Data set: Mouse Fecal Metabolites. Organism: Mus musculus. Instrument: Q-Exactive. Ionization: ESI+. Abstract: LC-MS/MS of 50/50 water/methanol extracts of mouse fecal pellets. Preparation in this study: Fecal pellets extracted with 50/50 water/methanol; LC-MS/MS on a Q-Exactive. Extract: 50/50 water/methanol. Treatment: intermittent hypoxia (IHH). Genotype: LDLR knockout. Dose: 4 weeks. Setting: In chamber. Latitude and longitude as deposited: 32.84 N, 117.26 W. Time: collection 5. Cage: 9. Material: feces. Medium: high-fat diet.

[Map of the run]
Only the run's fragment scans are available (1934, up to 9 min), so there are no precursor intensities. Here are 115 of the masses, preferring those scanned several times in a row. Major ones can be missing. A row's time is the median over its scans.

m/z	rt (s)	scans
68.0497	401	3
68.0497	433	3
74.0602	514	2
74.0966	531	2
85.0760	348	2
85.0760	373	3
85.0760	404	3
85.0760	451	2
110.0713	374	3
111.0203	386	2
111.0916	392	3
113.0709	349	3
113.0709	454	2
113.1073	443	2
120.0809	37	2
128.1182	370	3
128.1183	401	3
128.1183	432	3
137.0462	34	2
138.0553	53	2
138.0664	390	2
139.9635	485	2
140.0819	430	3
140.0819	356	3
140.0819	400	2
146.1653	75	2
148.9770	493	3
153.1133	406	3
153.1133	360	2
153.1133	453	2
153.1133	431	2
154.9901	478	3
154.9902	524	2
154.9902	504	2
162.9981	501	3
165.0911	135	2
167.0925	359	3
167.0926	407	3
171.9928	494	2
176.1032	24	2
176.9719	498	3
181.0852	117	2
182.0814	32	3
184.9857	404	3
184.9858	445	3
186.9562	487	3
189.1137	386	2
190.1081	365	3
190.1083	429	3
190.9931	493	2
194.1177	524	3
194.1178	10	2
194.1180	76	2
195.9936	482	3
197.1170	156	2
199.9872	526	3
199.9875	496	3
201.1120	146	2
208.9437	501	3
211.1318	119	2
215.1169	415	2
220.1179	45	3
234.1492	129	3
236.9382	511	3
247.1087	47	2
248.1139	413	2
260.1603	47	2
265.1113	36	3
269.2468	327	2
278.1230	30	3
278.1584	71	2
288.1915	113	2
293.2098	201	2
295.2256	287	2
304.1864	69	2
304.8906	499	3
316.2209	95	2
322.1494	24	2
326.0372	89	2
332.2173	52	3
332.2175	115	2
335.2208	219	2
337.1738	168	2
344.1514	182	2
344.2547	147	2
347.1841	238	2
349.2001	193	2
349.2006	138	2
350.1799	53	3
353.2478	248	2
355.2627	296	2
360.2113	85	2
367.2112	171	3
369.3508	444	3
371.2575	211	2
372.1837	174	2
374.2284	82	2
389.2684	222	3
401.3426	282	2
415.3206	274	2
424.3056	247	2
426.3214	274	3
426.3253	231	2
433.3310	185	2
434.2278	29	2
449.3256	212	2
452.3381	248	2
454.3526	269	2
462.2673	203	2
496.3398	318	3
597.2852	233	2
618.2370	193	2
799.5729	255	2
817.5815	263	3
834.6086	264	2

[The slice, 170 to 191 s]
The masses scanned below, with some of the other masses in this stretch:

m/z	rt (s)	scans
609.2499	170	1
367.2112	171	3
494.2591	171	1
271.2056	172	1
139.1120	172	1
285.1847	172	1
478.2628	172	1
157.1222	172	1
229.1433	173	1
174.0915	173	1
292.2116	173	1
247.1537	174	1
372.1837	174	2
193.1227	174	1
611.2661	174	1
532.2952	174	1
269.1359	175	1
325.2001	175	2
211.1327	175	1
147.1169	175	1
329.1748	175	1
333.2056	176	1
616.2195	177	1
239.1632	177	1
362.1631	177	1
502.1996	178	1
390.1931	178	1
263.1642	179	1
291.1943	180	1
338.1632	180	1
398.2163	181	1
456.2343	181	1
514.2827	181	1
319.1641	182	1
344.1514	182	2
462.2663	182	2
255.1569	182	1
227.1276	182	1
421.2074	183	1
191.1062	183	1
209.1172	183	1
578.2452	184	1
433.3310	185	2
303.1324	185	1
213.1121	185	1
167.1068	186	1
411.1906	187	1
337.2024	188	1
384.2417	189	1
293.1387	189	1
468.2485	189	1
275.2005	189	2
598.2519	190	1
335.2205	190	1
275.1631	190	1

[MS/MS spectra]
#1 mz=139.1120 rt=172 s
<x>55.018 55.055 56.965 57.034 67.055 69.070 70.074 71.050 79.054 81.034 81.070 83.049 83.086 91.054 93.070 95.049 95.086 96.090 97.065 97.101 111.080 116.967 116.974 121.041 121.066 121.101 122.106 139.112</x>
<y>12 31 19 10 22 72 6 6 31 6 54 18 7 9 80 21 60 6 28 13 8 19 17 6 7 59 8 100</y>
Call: Assigned ions: 95.086 C7H11+, 93.070 C7H9+, 81.070 C6H9+, 79.054 C6H7+, 69.070 C5H9+, 55.055 C4H7+. The ion is C9H15O+. (p = 1.00)

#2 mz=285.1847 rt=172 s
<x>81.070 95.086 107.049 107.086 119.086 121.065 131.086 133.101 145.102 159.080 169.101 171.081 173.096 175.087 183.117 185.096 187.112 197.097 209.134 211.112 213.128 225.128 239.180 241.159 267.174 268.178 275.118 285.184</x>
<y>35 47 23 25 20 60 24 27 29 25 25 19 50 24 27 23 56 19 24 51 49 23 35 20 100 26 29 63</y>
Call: Fragments: 267.174 C19H23O+, 187.112 C13H15O+, 121.065 C8H9O+. Precursor ion composition C19H25O2+; no structure assigned.

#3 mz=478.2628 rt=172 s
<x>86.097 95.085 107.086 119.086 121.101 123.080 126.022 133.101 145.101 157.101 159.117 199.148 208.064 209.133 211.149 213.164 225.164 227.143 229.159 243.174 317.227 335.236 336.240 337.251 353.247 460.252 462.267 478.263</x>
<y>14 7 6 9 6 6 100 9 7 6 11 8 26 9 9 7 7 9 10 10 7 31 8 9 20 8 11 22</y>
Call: Peaks explained: 335.236 C24H31O+, 208.064 C7H14NO4S+, 126.022 C2H8NO3S+. The ion is C26H40NO5S+. May be an in-source fragment. (p = 0.99)

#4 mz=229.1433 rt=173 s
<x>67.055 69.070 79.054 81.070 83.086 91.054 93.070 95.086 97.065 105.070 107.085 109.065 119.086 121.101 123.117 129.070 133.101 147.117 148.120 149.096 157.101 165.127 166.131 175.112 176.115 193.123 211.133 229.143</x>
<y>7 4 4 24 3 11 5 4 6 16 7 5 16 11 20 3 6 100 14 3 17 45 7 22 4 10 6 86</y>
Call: Fragment formulas: 175.112 C12H15O+, 165.127 C11H17O+, 147.117 C11H15+, 81.070 C6H9+. The ion is C12H21O4+. (p = 1.00)

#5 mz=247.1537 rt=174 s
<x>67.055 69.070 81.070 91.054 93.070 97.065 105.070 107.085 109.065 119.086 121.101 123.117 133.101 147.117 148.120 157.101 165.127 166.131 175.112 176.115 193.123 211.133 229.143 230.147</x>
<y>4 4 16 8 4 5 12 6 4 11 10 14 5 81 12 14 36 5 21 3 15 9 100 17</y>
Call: Peaks explained: 229.143 C12H21O4+, 147.117 C11H15+. Likely formula C12H22O5 ([M+H]+, ion C12H23O5+). (p = 0.99).
Candidates for C12H22O5 [M+H]+, with the chance of each:
  3-hydroxydodecanedioic acid, O=C(O)CCCCCCCCC(O)CC(=O)O, p=0.43
  6-hydroxydodecanedioic acid, O=C(O)CCCCCC(O)CCCCC(=O)O, p=0.08
  5-hydroxydodecanedioic acid, O=C(O)CCCCCCC(O)CCCC(=O)O, p=0.05
  something else, p=0.44

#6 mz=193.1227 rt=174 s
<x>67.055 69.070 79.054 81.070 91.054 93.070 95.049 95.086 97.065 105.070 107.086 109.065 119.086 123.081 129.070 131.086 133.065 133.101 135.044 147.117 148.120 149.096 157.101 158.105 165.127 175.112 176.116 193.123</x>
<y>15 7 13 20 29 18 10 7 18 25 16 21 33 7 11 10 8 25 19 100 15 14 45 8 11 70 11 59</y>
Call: Assigned product ions: 175.112 C12H15O+, 157.101 C12H13+, 147.117 C11H15+, 133.101 C10H13+, 119.086 C9H11+, 91.054 C7H7+. The ion is C12H17O2+. May be an in-source fragment. (p = 1.00)

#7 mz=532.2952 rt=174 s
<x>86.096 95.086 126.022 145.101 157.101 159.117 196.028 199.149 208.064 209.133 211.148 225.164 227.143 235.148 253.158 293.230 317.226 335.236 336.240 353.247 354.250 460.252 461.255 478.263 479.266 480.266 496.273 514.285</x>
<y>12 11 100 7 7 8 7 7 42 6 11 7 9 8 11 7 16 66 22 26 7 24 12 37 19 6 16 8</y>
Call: Fragments: 335.236 C24H31O+, 126.022 C2H8NO3S+. Level 3: related to the [M+H]+ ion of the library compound, CC(CCC(=O)NCCS(=O)(=O)O)C1CCC2C3C(O)CC4CC(=O)CCC4(C)C3CC(O)C12C, with +H2O (+18.0106 Da). Ion formula C26H46NO8S+. The formula is firmer than the structure.

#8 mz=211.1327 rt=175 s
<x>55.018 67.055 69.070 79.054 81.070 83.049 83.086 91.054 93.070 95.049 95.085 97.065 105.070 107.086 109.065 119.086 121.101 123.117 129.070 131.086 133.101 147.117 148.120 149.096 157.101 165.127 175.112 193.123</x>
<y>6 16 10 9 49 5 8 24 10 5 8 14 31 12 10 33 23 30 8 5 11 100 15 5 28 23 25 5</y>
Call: Elutes with scan 5, and the two masses fit one molecule, C12H22O5, as [M+H]+ there and [M+H-2H2O]+ here. So this ion is probably C12H19O3+.

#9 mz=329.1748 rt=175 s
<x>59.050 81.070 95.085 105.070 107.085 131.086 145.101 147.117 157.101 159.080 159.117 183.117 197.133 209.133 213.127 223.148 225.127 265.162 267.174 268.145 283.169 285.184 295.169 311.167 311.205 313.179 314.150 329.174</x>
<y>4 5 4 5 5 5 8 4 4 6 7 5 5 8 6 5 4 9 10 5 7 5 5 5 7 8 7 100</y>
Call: Assigned ions: 267.174 C19H23O+, 145.101 C11H13+. The ion is C20H25O4+. (p = 0.99)

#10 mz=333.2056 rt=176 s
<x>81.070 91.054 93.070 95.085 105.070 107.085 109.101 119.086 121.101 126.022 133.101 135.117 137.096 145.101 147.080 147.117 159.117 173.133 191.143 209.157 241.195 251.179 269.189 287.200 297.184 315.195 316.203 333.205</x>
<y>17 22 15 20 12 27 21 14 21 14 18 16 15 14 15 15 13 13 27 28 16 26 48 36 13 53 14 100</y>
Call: Assigned product ions: 315.195 C20H27O3+, 269.189 C19H25O+. Likely formula C20H28O4 ([M+H]+, ion C20H29O4+). (p = 0.92)

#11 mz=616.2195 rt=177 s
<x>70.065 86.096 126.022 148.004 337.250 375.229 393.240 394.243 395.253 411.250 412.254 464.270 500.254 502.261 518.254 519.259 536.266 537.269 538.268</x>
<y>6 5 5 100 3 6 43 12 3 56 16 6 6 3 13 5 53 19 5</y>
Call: Fragments: 536.266 C26H43NNaO7S+, 411.250 C24H36NaO4+. Likely formula C26H43NO10S2 ([M+Na]+, ion C26H43NNaO10S2+). (p = 0.98).
Candidates for C26H43NO10S2 [M+Na]+, with the chance of each:
  CC(CCC(=O)NCCS(=O)(=O)O)C1CCC2C3C(=O)CC4CC(OS(=O)(=O)O)CCC4(C)C3CC(O)C12C (in silico), p=0.07
  CC(CCC(=O)NCCS(=O)(=O)O)C1CCC2C3C(OS(=O)(=O)O)CC4CC(=O)CCC4(C)C3CC(O)C12C (in silico), p=0.04
  something else, p=0.89

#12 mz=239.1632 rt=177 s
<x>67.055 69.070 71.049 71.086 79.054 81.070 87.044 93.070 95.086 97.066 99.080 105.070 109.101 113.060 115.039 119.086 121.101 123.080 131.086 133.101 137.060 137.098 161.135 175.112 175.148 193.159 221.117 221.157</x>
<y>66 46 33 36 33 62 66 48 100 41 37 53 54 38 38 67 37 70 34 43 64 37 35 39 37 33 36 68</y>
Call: Assigned product ions: 123.080 C8H11O+, 119.086 C9H11+, 95.086 C7H11+, 87.044 C4H7O2+. The ion is C14H23O3+. (p = 1.00)

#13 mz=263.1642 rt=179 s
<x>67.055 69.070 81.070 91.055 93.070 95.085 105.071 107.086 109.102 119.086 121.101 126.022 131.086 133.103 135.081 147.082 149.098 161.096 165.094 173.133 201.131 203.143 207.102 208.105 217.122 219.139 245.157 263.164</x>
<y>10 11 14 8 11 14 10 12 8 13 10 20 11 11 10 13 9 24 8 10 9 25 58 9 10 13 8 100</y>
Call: Fragments: 207.102 C12H15O3+, 203.143 C14H19O+, 161.096 C11H13O+, 81.070 C6H9+. The ion is C16H23O3+. (p = 1.00)

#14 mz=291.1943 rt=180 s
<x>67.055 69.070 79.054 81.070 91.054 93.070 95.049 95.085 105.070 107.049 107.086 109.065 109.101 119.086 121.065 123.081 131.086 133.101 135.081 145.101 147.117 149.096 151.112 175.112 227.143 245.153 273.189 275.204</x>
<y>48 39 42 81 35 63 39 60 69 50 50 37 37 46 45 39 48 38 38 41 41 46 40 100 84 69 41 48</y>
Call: Assigned ions: 245.153 C16H21O2+, 227.143 C16H19O+, 175.112 C12H15O+, 105.070 C8H9+, 93.070 C7H9+, 81.070 C6H9+. The ion is C18H27O3+. (p = 0.99)

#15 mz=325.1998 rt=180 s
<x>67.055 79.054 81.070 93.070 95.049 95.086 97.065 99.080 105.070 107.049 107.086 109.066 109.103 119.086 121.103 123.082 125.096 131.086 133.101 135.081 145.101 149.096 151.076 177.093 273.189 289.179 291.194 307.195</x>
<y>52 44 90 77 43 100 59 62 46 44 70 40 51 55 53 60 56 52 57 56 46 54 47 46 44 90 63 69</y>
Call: Fragments: 133.101 C10H13+, 107.086 C8H11+, 97.065 C6H9O+, 95.086 C7H11+, 93.070 C7H9+, 81.070 C6H9+. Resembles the [M+H-H2O]+ spectrum of FA 18:3;O2 (m/z 293.2111); the precursor differs by +O2. That gives C18H29O5+. Treat the relationship as a lead only.

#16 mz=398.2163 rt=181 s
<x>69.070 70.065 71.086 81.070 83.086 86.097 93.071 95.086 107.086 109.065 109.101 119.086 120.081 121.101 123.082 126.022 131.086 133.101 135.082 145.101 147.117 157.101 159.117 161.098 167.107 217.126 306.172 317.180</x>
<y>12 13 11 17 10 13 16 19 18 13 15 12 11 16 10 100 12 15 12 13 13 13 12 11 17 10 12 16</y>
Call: Fragments: 107.086 C8H11+, 95.086 C7H11+. Best ion formula, uncertain: C20H32NO7+. (p = 0.54)

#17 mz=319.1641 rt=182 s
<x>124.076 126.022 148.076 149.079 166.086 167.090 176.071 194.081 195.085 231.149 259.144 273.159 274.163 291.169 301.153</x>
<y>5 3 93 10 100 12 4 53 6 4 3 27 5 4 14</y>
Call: Likely formula C17H22N2O4 ([M+H]+, ion C17H23N2O4+). (p = 0.96)

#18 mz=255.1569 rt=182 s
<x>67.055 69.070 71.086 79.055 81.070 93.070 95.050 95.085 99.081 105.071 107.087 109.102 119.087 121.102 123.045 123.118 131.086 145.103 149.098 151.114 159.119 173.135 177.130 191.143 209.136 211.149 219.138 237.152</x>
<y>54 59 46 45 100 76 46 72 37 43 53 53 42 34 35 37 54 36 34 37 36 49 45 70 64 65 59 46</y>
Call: Fragments: 219.138 C14H19O2+, 191.143 C13H19O+, 95.085 C7H11+, 93.070 C7H9+, 81.070 C6H9+, 69.070 C5H9+. The ion is C14H23O4+. (p = 1.00)

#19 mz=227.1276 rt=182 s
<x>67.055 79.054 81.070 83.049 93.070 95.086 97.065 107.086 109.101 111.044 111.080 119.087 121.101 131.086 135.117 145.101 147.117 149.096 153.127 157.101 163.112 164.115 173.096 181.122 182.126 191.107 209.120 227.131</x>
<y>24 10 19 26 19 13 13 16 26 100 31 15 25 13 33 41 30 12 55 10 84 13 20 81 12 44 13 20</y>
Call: Assigned ions: 181.122 C11H17O2+, 163.112 C11H15O+, 153.127 C10H17O+, 111.044 C6H7O2+. The ion is C12H19O4+. May be an in-source fragment. (p = 1.00)

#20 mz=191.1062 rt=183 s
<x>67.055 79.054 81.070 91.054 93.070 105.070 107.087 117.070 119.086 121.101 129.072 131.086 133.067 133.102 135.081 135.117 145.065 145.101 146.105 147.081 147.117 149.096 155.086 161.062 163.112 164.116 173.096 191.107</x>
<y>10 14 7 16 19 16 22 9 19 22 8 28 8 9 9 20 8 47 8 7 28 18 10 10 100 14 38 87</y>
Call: Fragment formulas: 173.096 C12H13O+, 163.112 C11H15O+, 145.101 C11H13+. The ion is C12H15O2+. (p = 1.00)

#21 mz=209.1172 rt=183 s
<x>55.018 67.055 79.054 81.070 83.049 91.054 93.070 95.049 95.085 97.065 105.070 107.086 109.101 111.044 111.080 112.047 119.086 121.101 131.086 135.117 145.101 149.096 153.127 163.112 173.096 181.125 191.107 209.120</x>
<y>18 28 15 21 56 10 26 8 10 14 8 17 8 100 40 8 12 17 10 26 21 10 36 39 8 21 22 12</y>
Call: Assigned product ions: 111.044 C6H7O2+, 83.049 C5H7O+. The ion is C12H17O3+. May be an in-source fragment. (p = 1.00)

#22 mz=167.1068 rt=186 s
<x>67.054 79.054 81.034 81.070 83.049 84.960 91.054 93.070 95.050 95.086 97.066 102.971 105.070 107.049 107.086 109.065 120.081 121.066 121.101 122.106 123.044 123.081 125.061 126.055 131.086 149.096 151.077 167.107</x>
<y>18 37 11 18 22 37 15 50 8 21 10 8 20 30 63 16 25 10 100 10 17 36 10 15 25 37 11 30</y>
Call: Assigned ions: 107.086 C8H11+, 93.070 C7H9+. Formula only (level 4): ion C10H15O2+; adduct uncertain.

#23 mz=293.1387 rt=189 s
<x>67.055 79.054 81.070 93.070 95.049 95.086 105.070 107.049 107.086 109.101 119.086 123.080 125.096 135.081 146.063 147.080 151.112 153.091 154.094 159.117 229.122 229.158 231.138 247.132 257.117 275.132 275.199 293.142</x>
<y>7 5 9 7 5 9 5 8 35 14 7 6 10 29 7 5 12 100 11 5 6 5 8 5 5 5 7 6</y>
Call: Best ion formula, uncertain: C16H21O5+. (p = 0.80)

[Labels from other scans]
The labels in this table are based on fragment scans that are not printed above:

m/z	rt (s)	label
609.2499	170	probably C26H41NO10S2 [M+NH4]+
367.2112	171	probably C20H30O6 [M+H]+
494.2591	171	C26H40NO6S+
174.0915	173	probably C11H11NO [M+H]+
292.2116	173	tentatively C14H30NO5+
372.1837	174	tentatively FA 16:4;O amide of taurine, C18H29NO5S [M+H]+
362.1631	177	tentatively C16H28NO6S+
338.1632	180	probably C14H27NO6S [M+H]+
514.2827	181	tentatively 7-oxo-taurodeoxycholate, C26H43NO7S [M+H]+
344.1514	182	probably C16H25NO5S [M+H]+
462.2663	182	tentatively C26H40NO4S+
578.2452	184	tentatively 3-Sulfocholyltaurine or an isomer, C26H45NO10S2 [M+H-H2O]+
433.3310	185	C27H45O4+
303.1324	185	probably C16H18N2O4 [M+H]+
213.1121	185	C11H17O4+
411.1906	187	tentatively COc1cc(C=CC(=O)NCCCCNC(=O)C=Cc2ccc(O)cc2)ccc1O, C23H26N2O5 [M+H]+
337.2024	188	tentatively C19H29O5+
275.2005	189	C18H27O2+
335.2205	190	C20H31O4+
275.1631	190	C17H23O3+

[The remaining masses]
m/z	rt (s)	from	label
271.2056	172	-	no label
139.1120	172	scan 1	C9H15O+
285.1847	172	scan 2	C19H25O2+
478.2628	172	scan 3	C26H40NO5S+
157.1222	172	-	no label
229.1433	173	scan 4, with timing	probably [M+H-H2O]+ of the molecule that gives 247.1537 (C12H22O5)
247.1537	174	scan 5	probably C12H22O5 [M+H]+
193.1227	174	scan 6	C12H17O2+
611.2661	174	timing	probably [M+NH4]+ of the molecule that gives 616.2195 (C26H43NO10S2)
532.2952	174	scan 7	C26H46NO8S+
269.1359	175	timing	probably [M+Na]+ of the molecule that gives 247.1537 (C12H22O5)
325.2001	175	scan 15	C18H29O5+
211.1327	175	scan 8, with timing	probably [M+H-2H2O]+ of the molecule that gives 247.1537 (C12H22O5)
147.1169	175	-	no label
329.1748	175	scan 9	C20H25O4+
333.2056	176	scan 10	probably C20H28O4 [M+H]+
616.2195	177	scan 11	probably C26H43NO10S2 [M+Na]+
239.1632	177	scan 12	C14H23O3+
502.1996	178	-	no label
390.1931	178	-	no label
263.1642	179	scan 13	C16H23O3+
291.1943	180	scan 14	C18H27O3+
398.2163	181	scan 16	tentatively C20H32NO7+
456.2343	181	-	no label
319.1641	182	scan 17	probably C17H22N2O4 [M+H]+
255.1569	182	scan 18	C14H23O4+
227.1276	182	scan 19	C12H19O4+
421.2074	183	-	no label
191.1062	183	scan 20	C12H15O2+
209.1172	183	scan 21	C12H17O3+
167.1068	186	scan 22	C10H15O2+
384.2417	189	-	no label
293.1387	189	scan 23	tentatively C16H21O5+
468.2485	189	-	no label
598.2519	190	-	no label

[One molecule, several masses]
- At 174 s, 4 masses probably come from one molecule, C12H22O5: 247.1537 [M+H]+, 269.1359 [M+Na]+, 229.1433 [M+H-H2O]+ and 211.1327 [M+H-2H2O]+.
- At 177 s, 2 masses probably come from one molecule, C26H43NO10S2: 616.2195 [M+Na]+ and 611.2661 [M+NH4]+.